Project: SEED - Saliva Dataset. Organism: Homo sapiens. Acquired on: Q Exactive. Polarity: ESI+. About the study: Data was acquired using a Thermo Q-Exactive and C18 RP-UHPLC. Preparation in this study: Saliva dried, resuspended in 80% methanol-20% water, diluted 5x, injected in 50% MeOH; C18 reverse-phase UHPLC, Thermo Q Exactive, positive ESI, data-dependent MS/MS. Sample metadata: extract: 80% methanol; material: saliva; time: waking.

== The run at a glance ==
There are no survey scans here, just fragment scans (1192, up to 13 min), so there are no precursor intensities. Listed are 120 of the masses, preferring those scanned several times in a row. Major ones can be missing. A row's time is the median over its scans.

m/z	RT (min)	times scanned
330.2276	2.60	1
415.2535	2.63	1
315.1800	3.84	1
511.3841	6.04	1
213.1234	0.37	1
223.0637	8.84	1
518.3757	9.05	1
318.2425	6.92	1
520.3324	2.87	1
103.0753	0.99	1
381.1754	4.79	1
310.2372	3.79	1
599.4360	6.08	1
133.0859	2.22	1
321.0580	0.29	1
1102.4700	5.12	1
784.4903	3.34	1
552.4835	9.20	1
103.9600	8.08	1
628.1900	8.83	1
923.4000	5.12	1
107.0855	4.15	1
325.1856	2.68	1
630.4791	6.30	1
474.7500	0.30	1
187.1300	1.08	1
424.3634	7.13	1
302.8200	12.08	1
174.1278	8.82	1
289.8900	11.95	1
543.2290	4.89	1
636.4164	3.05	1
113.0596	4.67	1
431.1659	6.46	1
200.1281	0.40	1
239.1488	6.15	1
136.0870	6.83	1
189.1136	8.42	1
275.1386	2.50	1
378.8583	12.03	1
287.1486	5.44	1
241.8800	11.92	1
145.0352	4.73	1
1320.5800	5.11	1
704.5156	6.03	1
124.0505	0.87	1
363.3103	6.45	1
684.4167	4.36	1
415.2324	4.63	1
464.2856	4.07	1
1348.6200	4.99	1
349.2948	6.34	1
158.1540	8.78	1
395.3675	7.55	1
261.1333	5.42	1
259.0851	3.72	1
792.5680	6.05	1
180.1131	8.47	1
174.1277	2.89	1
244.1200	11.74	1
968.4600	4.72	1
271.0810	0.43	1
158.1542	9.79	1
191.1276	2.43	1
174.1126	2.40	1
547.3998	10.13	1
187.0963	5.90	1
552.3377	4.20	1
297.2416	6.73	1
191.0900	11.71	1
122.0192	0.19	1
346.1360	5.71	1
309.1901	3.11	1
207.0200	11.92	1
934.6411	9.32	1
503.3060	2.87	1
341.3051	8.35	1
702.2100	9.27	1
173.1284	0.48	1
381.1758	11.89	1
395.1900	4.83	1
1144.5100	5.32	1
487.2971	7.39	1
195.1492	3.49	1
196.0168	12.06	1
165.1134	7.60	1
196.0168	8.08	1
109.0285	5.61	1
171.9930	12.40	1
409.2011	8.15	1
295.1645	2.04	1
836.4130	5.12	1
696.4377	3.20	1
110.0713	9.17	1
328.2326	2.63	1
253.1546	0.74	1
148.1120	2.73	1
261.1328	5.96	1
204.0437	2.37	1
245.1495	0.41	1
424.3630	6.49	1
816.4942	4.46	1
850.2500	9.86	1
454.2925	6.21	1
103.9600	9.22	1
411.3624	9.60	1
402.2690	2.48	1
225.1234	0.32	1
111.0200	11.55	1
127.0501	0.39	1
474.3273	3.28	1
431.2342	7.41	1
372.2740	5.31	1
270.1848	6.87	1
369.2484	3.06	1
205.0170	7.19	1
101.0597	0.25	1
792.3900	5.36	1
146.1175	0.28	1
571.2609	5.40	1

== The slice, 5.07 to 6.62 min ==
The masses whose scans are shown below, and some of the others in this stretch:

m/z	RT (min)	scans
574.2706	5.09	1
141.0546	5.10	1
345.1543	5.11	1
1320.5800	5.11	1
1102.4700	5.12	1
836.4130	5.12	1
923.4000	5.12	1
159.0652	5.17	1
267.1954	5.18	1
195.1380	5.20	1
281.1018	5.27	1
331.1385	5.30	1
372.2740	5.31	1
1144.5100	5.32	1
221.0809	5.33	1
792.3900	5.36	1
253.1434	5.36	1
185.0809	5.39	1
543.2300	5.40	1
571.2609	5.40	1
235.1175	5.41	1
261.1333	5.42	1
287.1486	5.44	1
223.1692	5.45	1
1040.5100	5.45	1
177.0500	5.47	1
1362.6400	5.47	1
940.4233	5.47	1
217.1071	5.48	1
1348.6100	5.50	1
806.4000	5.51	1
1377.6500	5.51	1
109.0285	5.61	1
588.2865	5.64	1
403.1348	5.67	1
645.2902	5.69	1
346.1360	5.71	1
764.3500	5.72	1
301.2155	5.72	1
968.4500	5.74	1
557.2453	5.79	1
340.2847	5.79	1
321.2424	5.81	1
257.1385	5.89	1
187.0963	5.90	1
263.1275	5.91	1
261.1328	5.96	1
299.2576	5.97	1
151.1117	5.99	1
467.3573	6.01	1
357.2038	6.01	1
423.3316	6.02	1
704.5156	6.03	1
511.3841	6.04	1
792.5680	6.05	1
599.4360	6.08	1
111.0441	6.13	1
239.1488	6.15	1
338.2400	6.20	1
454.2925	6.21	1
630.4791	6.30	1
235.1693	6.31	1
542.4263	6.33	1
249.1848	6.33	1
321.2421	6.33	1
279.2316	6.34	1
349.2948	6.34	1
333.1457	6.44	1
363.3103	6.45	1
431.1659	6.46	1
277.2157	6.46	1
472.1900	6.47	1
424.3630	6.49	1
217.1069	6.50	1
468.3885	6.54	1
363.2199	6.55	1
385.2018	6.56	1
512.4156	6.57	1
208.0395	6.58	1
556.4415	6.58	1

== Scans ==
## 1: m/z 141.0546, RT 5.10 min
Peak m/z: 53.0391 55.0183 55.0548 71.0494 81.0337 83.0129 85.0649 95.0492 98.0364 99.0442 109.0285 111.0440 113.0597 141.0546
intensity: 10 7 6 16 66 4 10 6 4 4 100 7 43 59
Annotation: Level 3: related to the [M+H]+ ion of Phloroglucinol, Oc1cc(O)cc(O)c1, with +CH2 (+14.0157 Da). That gives C7H8O3 ([M+H]+). Reads as one more CH2 (methylated form or homolog). The link is tentative.
Assigned peaks: 53.0391 = C4H5+ loss of C3H4O3; 71.0494 = C4H7O+ loss of C3H2O2; 81.0337 = C5H5O+ loss of C2H4O2; 83.0129 = C4H3O2+ loss of C3H6O; 85.0649 = C5H9O+ loss of C2O2; 95.0492 = C6H7O+ loss of CH2O2; 99.0442 = C5H7O2+ loss of C2H2O; 109.0285 = C6H5O2+ loss of CH4O; 113.0597 = C6H9O2+ loss of CO; 141.0546 = C7H9O3+ precursor

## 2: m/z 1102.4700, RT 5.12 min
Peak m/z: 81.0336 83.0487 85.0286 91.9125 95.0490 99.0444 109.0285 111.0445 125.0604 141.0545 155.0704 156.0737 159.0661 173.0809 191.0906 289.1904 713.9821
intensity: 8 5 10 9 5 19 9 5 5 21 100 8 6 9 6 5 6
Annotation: Low-mass fragments fit 173.0809 C8H13O4+, 155.0704 C8H11O3+, 141.0545 C7H9O3+, 109.0285 C6H5O2+, 99.0444 C5H7O2+, 95.0490 C6H7O+, 85.0286 C4H5O2+, 81.0336 C5H5O+. No formula scored well. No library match.

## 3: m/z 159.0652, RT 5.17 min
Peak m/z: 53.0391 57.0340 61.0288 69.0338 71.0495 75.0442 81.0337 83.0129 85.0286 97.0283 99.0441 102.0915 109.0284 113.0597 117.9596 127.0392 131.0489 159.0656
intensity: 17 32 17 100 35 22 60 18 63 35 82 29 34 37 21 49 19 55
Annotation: The ion is C7H11O4+. Estimated probability 0.99.
Assigned peaks: 53.0391 = C4H5+ loss of C3H6O4; 57.0340 = C3H5O+ loss of C4H6O3; 61.0288 = C2H5O2+ loss of C5H6O2; 69.0338 = C4H5O+ loss of C3H6O3; 71.0495 = C4H7O+ loss of C3H4O3; 75.0442 = C3H7O2+ loss of C4H4O2; 81.0337 = C5H5O+ loss of C2H6O3; 83.0129 = C4H3O2+ loss of C3H8O2; 85.0286 = C4H5O2+ loss of C3H6O2; 97.0283 = C5H5O2+ loss of C2H6O2; 99.0441 = C5H7O2+ loss of C2H4O2; 109.0284 = C6H5O2+; 113.0597 = C6H9O2+ loss of CH2O2; 127.0392 = C6H7O3+ loss of CH4O; 159.0656 = C7H11O4+ precursor

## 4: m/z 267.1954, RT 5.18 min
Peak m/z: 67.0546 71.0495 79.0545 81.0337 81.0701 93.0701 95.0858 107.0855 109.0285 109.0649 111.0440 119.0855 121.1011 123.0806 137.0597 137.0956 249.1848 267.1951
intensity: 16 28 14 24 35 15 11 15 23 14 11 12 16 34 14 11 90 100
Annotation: C16H27O3+; most likely C16H26O3 as [M+H]+. No structure assigned. Estimated probability 0.79.
Assigned peaks: 67.0546 = C5H7+; 71.0495 = C4H7O+ loss of C12H20O2; 79.0545 = C6H7+ loss of C10H20O3; 81.0337 = C5H5O+ loss of C11H22O2; 81.0701 = C6H9+ loss of C10H18O3; 93.0701 = C7H9+ loss of C9H18O3; 95.0858 = C7H11+ loss of C9H16O3; 107.0855 = C8H11+ loss of C8H16O3; 109.0285 = C6H5O2+ loss of C10H22O; 109.0649 = C7H9O+ loss of C9H18O2; 111.0440 = C6H7O2+ loss of C10H20O; 119.0855 = C9H11+ loss of C7H16O3; 121.1011 = C9H13+ loss of C7H14O3; 123.0806 = C8H11O+ loss of C8H16O2; 137.0597 = C8H9O2+ loss of C8H18O; 137.0956 = C9H13O+ loss of C7H14O2; 249.1848 = C16H25O2+ loss of H2O; 267.1951 = C16H27O3+ precursor

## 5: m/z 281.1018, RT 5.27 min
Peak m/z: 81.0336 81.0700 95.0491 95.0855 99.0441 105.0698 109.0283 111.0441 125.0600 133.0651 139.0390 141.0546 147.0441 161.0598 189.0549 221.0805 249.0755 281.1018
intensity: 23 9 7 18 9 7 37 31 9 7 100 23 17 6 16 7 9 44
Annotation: Tentative composition C14H17O6+. Estimated probability 0.56.
Assigned peaks: 81.0336 = C5H5O+; 81.0700 = C6H9+; 95.0491 = C6H7O+ loss of C8H10O5; 95.0855 = C7H11+ loss of C7H6O6; 99.0441 = C5H7O2+ loss of C9H10O4; 105.0698 = C8H9+ loss of C6H8O6; 109.0283 = C6H5O2+ loss of C8H12O4; 111.0441 = C6H7O2+ loss of C8H10O4; 125.0600 = C7H9O2+ loss of C7H8O4; 133.0651 = C9H9O+ loss of C5H8O5; 139.0390 = C7H7O3+ loss of C7H10O3; 141.0546 = C7H9O3+ loss of C7H8O3; 147.0441 = C9H7O2+ loss of C5H10O4; 161.0598 = C10H9O2+ loss of C4H8O4; 189.0549 = C11H9O3+ loss of C3H8O3; 221.0805 = C12H13O4+ loss of C2H4O2; 249.0755 = C13H13O5+ loss of CH4O; 281.1018 = C14H17O6+ precursor

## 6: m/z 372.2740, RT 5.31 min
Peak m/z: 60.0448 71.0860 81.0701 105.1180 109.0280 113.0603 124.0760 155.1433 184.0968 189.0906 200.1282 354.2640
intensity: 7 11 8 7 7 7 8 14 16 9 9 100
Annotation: C20H38NO5+; most likely C20H37NO5 as [M+H]+. No structure assigned. Estimated probability 0.90.
Assigned peaks: 60.0448 = C2H6NO+; 71.0860 = C5H11+; 81.0701 = C6H9+; 109.0280 = C6H5O2+; 113.0603 = C6H9O2+; 124.0760 = C7H10NO+; 155.1433 = C10H19O+; 184.0968 = C9H14NO3+ loss of C11H24O2; 189.0906 = C12H13O2+; 200.1282 = C10H18NO3+ loss of C10H20O2; 354.2640 = C20H36NO4+ loss of H2O

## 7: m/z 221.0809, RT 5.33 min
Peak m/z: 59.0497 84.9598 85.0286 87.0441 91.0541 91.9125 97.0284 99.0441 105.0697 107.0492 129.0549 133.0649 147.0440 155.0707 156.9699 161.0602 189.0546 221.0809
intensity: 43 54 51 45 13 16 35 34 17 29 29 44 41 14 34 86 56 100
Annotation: The ion is C12H13O4+. Estimated probability 1.00.
Assigned peaks: 59.0497 = C3H7O+ loss of C9H6O3; 85.0286 = C4H5O2+ loss of C8H8O2; 87.0441 = C4H7O2+ loss of C8H6O2; 91.0541 = C7H7+ loss of C5H6O4; 97.0284 = C5H5O2+ loss of C7H8O2; 99.0441 = C5H7O2+ loss of C7H6O2; 105.0697 = C8H9+ loss of C4H4O4; 107.0492 = C7H7O+ loss of C5H6O3; 129.0549 = C6H9O3+ loss of C6H4O; 133.0649 = C9H9O+ loss of C3H4O3; 147.0440 = C9H7O2+ loss of C3H6O2; 155.0707 = C8H11O3+ loss of C4H2O; 161.0602 = C10H9O2+ loss of C2H4O2; 189.0546 = C11H9O3+ loss of CH4O; 221.0809 = C12H13O4+ precursor

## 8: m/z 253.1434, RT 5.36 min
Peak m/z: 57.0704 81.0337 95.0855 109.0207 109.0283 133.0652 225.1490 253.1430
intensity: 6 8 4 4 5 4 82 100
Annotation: C14H21O4+; most likely C14H20O4 as [M+H]+. No structure assigned. Estimated probability 0.94.
Structure candidates for C14H20O4 [M+H]+, most likely first: CCCCCCCc1cc(OC)c(C=O)c(=O)o1 (in silico) (0.08); 3,5-ditert-butyl-4-hydroxy-6-oxopyran-2-carbaldehyde, CC(C)(C)c1c(C=O)oc(=O)c(C(C)(C)C)c1O (0.04); other (0.88)
Assigned peaks: 57.0704 = C4H9+ loss of C10H12O4; 81.0337 = C5H5O+ loss of C9H16O3; 95.0855 = C7H11+ loss of C7H10O4; 109.0283 = C6H5O2+ loss of C8H16O2; 133.0652 = C9H9O+ loss of C5H12O3; 225.1490 = C13H21O3+ loss of CO; 253.1430 = C14H21O4+ precursor

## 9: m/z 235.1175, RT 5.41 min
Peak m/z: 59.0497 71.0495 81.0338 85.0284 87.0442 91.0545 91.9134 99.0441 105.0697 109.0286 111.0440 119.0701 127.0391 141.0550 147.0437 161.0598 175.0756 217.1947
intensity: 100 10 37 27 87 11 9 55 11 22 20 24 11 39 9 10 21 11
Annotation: The ion is C10H19O6+. Estimated probability 0.99.
Assigned peaks: 59.0497 = C3H7O+ loss of C7H12O5; 71.0495 = C4H7O+ loss of C6H12O5; 81.0338 = C5H5O+; 85.0284 = C4H5O2+ loss of C6H14O4; 87.0442 = C4H7O2+ loss of C6H12O4; 91.0545 = C7H7+; 99.0441 = C5H7O2+ loss of C5H12O4; 105.0697 = C8H9+; 109.0286 = C6H5O2+; 111.0440 = C6H7O2+; 119.0701 = C5H11O3+ loss of C5H8O3; 127.0391 = C6H7O3+; 141.0550 = C7H9O3+; 147.0437 = C9H7O2+

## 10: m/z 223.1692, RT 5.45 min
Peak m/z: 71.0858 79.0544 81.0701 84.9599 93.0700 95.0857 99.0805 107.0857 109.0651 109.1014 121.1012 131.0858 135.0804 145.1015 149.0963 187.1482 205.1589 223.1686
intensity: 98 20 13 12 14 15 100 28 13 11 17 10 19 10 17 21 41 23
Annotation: The ion is C14H23O2+. Estimated probability 0.99.
Assigned peaks: 71.0858 = C5H11+ loss of C9H12O2; 79.0544 = C6H7+ loss of C8H16O2; 81.0701 = C6H9+ loss of C8H14O2; 93.0700 = C7H9+ loss of C7H14O2; 95.0857 = C7H11+ loss of C7H12O2; 99.0805 = C6H11O+ loss of C8H12O; 107.0857 = C8H11+ loss of C6H12O2; 109.0651 = C7H9O+ loss of C7H14O; 109.1014 = C8H13+ loss of C6H10O2; 121.1012 = C9H13+ loss of C5H10O2; 135.0804 = C9H11O+ loss of C5H12O; 145.1015 = C11H13+; 149.0963 = C10H13O+ loss of C4H10O; 187.1482 = C14H19+ loss of 2 H2O; 205.1589 = C14H21O+ loss of H2O; 223.1686 = C14H23O2+ precursor

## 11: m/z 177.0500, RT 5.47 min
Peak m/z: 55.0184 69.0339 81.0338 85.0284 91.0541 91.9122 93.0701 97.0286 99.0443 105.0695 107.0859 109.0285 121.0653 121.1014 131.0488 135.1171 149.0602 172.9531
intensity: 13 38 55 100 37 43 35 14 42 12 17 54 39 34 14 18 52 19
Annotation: Low-mass fragments fit 109.0285 C6H5O2+, 105.0695 C8H9+, 99.0443 C5H7O2+. No formula scored well. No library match.

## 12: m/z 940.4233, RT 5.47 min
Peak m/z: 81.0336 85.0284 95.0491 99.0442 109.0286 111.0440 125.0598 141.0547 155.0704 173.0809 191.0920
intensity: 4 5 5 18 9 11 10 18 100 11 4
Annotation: Low-mass fragments fit 173.0809 C8H13O4+, 155.0704 C8H11O3+, 141.0547 C7H9O3+, 125.0598 C7H9O2+, 111.0440 C6H7O2+, 109.0286 C6H5O2+, 99.0442 C5H7O2+, 95.0491 C6H7O+, 85.0284 C4H5O2+. No formula scored well. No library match.

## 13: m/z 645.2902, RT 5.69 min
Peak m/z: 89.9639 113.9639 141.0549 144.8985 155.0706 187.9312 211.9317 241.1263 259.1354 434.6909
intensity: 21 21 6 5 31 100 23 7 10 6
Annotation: Low-mass fragments fit 155.0706 C8H11O3+, 141.0549 C7H9O3+. No formula scored well. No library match.

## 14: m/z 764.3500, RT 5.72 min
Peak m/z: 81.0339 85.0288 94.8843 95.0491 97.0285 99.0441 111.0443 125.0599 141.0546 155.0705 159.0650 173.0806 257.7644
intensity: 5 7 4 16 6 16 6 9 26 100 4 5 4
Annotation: Low-mass fragments fit 155.0705 C8H11O3+, 141.0546 C7H9O3+, 125.0599 C7H9O2+, 111.0443 C6H7O2+, 99.0441 C5H7O2+, 97.0285 C5H5O2+, 95.0491 C6H7O+, 85.0288 C4H5O2+. No formula scored well. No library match.

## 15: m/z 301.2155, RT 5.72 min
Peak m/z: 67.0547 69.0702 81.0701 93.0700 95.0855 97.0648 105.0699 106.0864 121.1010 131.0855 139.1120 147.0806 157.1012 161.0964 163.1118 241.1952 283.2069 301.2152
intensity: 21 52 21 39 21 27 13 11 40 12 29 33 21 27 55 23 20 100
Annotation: The ion is C20H29O2+. Estimated probability 1.00.
Assigned peaks: 67.0547 = C5H7+; 69.0702 = C5H9+; 81.0701 = C6H9+; 93.0700 = C7H9+; 95.0855 = C7H11+; 97.0648 = C6H9O+; 105.0699 = C8H9+ loss of C12H20O2; 121.1010 = C9H13+ loss of C11H16O2; 131.0855 = C10H11+ loss of C10H18O2; 139.1120 = C9H15O+ loss of C11H14O; 147.0806 = C10H11O+ loss of C10H18O; 157.1012 = C12H13+ loss of C8H16O2; 161.0964 = C11H13O+ loss of C9H16O; 163.1118 = C11H15O+ loss of C9H14O; 241.1952 = C18H25+ loss of C2H4O2; 301.2152 = C20H29O2+ precursor

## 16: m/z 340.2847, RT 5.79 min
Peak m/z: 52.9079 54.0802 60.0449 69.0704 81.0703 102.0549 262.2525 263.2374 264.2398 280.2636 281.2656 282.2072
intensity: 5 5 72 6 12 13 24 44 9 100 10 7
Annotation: A weak lead: Cer 20:2;O2, C20H37NO3, [M+H]+. Estimated probability 0.59.
Assigned peaks: 60.0449 = C2H6NO+; 69.0704 = C5H9+; 81.0703 = C6H9+; 102.0549 = C4H8NO2+; 262.2525 = C18H32N+ loss of C2H6O3; 263.2374 = C18H31O+ loss of C2H7NO2; 280.2636 = C18H34NO+ loss of C2H4O2; 282.2072 = C16H28NO3+ loss of C4H10

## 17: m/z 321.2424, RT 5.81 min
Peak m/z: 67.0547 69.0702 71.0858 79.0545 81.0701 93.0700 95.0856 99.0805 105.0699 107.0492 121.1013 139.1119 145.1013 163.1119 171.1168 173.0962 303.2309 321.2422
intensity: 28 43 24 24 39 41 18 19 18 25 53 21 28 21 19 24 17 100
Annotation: The ion is C20H33O3+. Estimated probability 0.99.
Assigned peaks: 67.0547 = C5H7+; 69.0702 = C5H9+; 71.0858 = C5H11+; 79.0545 = C6H7+; 81.0701 = C6H9+; 93.0700 = C7H9+; 95.0856 = C7H11+; 99.0805 = C6H11O+; 105.0699 = C8H9+; 107.0492 = C7H7O+; 121.1013 = C9H13+; 139.1119 = C9H15O+ loss of C11H18O2; 145.1013 = C11H13+ loss of C9H20O3; 163.1119 = C11H15O+ loss of C9H18O2; 171.1168 = C13H15+; 173.0962 = C12H13O+; 303.2309 = C20H31O2+ loss of H2O; 321.2422 = C20H33O3+ precursor

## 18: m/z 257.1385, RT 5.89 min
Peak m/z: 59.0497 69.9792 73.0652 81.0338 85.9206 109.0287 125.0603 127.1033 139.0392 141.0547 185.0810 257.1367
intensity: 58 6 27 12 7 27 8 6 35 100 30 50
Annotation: C13H21O5+ fits the precursor's mass; [M+H]+ of C13H20O5. Structure not assigned.
Assigned peaks: 59.0497 = C3H7O+ loss of C10H14O4; 73.0652 = C4H9O+ loss of C9H12O4; 81.0338 = C5H5O+ loss of C8H16O4; 109.0287 = C6H5O2+ loss of C7H16O3; 125.0603 = C7H9O2+ loss of C6H12O3; 139.0392 = C7H7O3+ loss of C6H14O2; 141.0547 = C7H9O3+ loss of C6H12O2; 185.0810 = C9H13O4+ loss of C4H8O; 257.1367 = C13H21O5+ precursor

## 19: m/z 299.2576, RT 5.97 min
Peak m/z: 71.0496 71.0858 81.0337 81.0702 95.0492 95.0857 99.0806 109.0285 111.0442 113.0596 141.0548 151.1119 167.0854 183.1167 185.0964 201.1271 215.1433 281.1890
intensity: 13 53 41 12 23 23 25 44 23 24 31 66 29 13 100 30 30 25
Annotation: Tentative composition C18H35O3+. A better scan would help confirm this. Estimated probability 0.75.
Assigned peaks: 71.0496 = C4H7O+; 71.0858 = C5H11+; 81.0337 = C5H5O+; 81.0702 = C6H9+; 95.0492 = C6H7O+; 95.0857 = C7H11+; 99.0806 = C6H11O+; 111.0442 = C6H7O2+; 113.0596 = C6H9O2+ loss of C12H26O; 151.1119 = C10H15O+

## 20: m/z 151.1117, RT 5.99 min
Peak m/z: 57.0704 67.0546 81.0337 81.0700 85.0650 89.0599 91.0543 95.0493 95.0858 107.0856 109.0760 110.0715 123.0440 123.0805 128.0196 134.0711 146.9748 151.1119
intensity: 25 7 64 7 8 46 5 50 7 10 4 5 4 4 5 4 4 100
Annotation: [M+H-H2O]+ of C10H16O2; best candidate, uncertain: (5-pentylfuran-2-yl)methanol, CCCCCc1ccc(CO)o1. Estimated probability 0.52.
Structure candidates for C10H16O2 [M+H-H2O]+, most likely first: (5-pentylfuran-2-yl)methanol, CCCCCc1ccc(CO)o1 (0.52); other (0.48)
Assigned peaks: 57.0704 = C4H9+ loss of C6H6O; 67.0546 = C5H7+ loss of C5H8O; 81.0337 = C5H5O+ loss of C5H10; 81.0700 = C6H9+ loss of C4H6O; 85.0650 = C5H9O+ loss of C5H6; 91.0543 = C7H7+ loss of C3H8O; 95.0493 = C6H7O+ loss of C4H8; 95.0858 = C7H11+ loss of C3H4O; 107.0856 = C8H11+ loss of C2H4O; 123.0805 = C8H11O+ loss of C2H4; 151.1119 = C10H15O+ precursor

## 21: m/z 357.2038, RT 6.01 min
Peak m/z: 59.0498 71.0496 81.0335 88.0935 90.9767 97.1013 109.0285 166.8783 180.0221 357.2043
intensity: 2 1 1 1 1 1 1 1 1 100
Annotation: Tentative composition C20H30NaO4+. Estimated probability 0.74.
Assigned peaks: 59.0498 = C3H7O+; 71.0496 = C4H7O+; 81.0335 = C5H5O+; 97.1013 = C7H13+; 109.0285 = C6H5O2+; 357.2043 = C20H30NaO4+ precursor

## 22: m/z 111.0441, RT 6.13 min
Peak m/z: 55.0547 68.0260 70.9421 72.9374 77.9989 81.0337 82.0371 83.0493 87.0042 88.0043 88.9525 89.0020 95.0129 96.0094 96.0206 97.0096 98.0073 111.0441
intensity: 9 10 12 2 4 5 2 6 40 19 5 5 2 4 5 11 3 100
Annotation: C6H7O2+; most likely C6H6O2 as [M+H]+. No structure assigned.

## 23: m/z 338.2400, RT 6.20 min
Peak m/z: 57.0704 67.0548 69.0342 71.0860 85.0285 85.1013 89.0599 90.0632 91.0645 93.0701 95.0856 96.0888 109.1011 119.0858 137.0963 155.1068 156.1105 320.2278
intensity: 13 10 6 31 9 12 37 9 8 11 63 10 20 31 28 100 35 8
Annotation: Low-mass fragments fit 155.1068 C9H15O2+, 137.0963 C9H13O+, 119.0858 C9H11+, 109.1011 C8H13+, 95.0856 C7H11+, 93.0701 C7H9+, 89.0599 C4H9O2+, 85.1013 C6H13+, 85.0285 C4H5O2+, 71.0860 C5H11+, 67.0548 C5H7+, 57.0704 C4H9+. Possible markers: 89.0599 (polyethylene glycol unit). No formula scored well. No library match.

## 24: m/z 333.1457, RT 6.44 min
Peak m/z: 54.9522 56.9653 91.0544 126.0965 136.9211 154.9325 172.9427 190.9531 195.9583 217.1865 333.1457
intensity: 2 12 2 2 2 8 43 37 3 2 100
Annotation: Tentative composition C20H22NaO3+. Another ion of the same compound would help confirm this.

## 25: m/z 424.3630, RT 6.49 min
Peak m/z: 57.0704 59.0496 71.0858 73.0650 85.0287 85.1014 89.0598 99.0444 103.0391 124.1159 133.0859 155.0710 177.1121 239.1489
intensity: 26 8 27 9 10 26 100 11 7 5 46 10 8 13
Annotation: Tentatively Laureth-5, CCCCCCCCCCCCOCCOCCOCCOCCOCCO or a related isomer (C22H46O6, [M+NH4]+). Estimated probability 0.67. Class: Organooxygen compounds.
Assigned peaks: 57.0704 = C4H9+; 59.0496 = C3H7O+; 71.0858 = C5H11+; 73.0650 = C4H9O+; 85.0287 = C4H5O2+; 85.1014 = C6H13+; 99.0444 = C5H7O2+; 103.0391 = C4H7O3+; 155.0710 = C8H11O3+; 239.1489 = C10H23O6+ loss of C12H27N

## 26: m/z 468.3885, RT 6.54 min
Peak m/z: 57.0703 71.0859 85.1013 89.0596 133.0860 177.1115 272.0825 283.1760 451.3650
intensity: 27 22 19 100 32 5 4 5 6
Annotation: Tentatively Hexaethylene glycol monododecyl ether, CCCCCCCCCCCCOCCOCCOCCOCCOCCOCCO or a related isomer (C24H50O7, [M+NH4]+). Estimated probability 0.55. Class: Organooxygen compounds.
Assigned peaks: 57.0703 = C4H9+; 71.0859 = C5H11+; 85.1013 = C6H13+; 283.1760 = C12H27O7+ loss of C12H27N

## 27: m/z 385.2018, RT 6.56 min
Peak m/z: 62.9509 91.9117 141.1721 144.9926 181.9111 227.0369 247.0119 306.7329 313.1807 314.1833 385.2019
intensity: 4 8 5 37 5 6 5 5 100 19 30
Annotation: Tentative composition C18H34NaO5S+. Another ion of the same compound would help confirm this. Estimated probability 0.78.
Assigned peaks: 144.9926 = C3H6NaO3S+; 313.1807 = C15H30NaO3S+ loss of C3H4O2; 385.2019 = C18H34NaO5S+ precursor

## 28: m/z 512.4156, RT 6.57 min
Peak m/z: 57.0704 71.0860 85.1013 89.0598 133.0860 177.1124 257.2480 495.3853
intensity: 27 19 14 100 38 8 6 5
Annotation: Tentatively Dodecylheptaglycol, CCCCCCCCCCCCOCCOCCOCCOCCOCCOCCOCCO or a related isomer (C26H54O8, [M+NH4]+). Estimated probability 0.52. Class: Organooxygen compounds.
Assigned peaks: 57.0704 = C4H9+; 71.0860 = C5H11+; 85.1013 = C6H13+; 89.0598 = C4H9O2+; 133.0860 = C6H13O3+; 177.1124 = C8H17O4+; 257.2480 = C16H33O2+

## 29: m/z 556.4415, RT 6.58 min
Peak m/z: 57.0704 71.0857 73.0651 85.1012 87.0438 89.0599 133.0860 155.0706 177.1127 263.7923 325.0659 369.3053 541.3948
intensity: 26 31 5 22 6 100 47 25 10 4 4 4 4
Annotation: Likely Octaethylene glycol monododecyl ether, CCCCCCCCCCCCOCCOCCOCCOCCOCCOCCOCCOCCO or a close isomer (C28H58O9, [M+NH4]+). Estimated probability 0.73. Class: Organooxygen compounds.
Assigned peaks: 57.0704 = C4H9+; 71.0857 = C5H11+; 73.0651 = C4H9O+; 85.1012 = C6H13+; 87.0438 = C4H7O2+; 89.0599 = C4H9O2+; 133.0860 = C6H13O3+; 155.0706 = C8H11O3+; 177.1127 = C8H17O4+

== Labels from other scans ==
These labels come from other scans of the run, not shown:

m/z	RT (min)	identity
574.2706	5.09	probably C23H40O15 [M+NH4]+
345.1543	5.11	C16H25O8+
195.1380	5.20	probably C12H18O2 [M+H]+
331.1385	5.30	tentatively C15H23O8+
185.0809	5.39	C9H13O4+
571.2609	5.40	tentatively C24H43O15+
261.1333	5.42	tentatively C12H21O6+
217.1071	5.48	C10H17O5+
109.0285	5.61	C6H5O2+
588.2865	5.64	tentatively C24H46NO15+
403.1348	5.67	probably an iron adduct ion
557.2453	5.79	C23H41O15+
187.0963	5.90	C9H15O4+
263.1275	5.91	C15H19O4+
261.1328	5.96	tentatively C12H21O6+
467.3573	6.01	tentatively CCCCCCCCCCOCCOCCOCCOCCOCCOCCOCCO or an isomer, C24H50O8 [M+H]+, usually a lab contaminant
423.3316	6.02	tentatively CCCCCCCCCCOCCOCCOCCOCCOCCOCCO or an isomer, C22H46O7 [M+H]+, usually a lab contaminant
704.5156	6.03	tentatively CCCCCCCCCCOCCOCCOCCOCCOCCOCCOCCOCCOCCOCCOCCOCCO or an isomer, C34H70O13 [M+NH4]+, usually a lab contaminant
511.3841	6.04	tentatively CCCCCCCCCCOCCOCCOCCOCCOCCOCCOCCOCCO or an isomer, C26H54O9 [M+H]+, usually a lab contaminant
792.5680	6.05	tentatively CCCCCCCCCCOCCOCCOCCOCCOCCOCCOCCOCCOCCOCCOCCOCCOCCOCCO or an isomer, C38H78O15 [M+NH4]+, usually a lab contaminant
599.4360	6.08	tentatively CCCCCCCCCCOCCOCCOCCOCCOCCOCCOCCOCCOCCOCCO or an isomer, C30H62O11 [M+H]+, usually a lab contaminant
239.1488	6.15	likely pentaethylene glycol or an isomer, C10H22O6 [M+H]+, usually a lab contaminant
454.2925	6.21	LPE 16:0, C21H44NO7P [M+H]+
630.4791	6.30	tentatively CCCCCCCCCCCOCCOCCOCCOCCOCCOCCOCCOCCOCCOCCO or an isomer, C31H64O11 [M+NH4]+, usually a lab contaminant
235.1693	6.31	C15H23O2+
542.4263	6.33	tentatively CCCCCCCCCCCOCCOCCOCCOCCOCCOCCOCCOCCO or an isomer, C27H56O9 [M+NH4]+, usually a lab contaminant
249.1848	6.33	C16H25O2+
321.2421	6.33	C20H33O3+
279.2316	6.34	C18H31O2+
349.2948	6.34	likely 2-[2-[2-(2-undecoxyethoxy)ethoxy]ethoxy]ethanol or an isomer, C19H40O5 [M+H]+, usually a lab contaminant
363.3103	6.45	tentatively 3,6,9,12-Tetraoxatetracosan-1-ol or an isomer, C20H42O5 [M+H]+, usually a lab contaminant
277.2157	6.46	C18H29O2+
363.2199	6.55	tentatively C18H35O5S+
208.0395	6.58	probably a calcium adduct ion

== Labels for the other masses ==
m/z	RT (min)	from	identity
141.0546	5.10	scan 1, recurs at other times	probably C7H8O3 [M+H]+ (perhaps background, or a peak's tail)
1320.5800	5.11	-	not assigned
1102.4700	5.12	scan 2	not assigned
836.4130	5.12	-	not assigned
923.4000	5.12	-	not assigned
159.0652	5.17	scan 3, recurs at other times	C7H11O4+ (perhaps background, or a peak's tail)
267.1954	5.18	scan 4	probably C16H26O3 [M+H]+
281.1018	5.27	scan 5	tentatively C14H17O6+
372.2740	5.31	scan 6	probably C20H37NO5 [M+H]+
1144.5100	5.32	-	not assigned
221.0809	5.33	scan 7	C12H13O4+
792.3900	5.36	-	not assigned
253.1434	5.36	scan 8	probably C14H20O4 [M+H]+
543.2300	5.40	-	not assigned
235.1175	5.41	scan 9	C10H19O6+
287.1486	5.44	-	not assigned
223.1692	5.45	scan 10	C14H23O2+
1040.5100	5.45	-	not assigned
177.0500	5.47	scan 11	not assigned
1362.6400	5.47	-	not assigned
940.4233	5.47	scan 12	not assigned
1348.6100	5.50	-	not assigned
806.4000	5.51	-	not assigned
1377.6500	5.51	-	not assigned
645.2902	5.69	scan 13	not assigned
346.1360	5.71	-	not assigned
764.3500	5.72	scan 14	not assigned
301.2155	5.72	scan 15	C20H29O2+
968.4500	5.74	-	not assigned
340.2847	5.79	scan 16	tentatively Cer 20:2;O2, C20H37NO3 [M+H]+
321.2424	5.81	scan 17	C20H33O3+
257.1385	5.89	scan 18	probably C13H20O5 [M+H]+
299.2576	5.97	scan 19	tentatively C18H35O3+
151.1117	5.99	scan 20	tentatively (5-pentylfuran-2-yl)methanol, C10H16O2 [M+H-H2O]+
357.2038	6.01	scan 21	tentatively C20H30NaO4+
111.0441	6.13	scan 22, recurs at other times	probably C6H6O2 [M+H]+ (perhaps background, or a peak's tail)
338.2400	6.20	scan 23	not assigned
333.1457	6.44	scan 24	tentatively C20H22NaO3+
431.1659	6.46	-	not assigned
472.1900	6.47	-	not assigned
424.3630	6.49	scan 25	tentatively Laureth-5 or an isomer, C22H46O6 [M+NH4]+, usually a lab contaminant
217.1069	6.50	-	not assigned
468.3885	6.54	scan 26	tentatively Hexaethylene glycol monododecyl ether or an isomer, C24H50O7 [M+NH4]+, usually a lab contaminant
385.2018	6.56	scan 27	tentatively C18H34NaO5S+
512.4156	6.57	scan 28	tentatively Dodecylheptaglycol or an isomer, C26H54O8 [M+NH4]+, usually a lab contaminant
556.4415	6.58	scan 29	likely Octaethylene glycol monododecyl ether or an isomer, C28H58O9 [M+NH4]+, usually a lab contaminant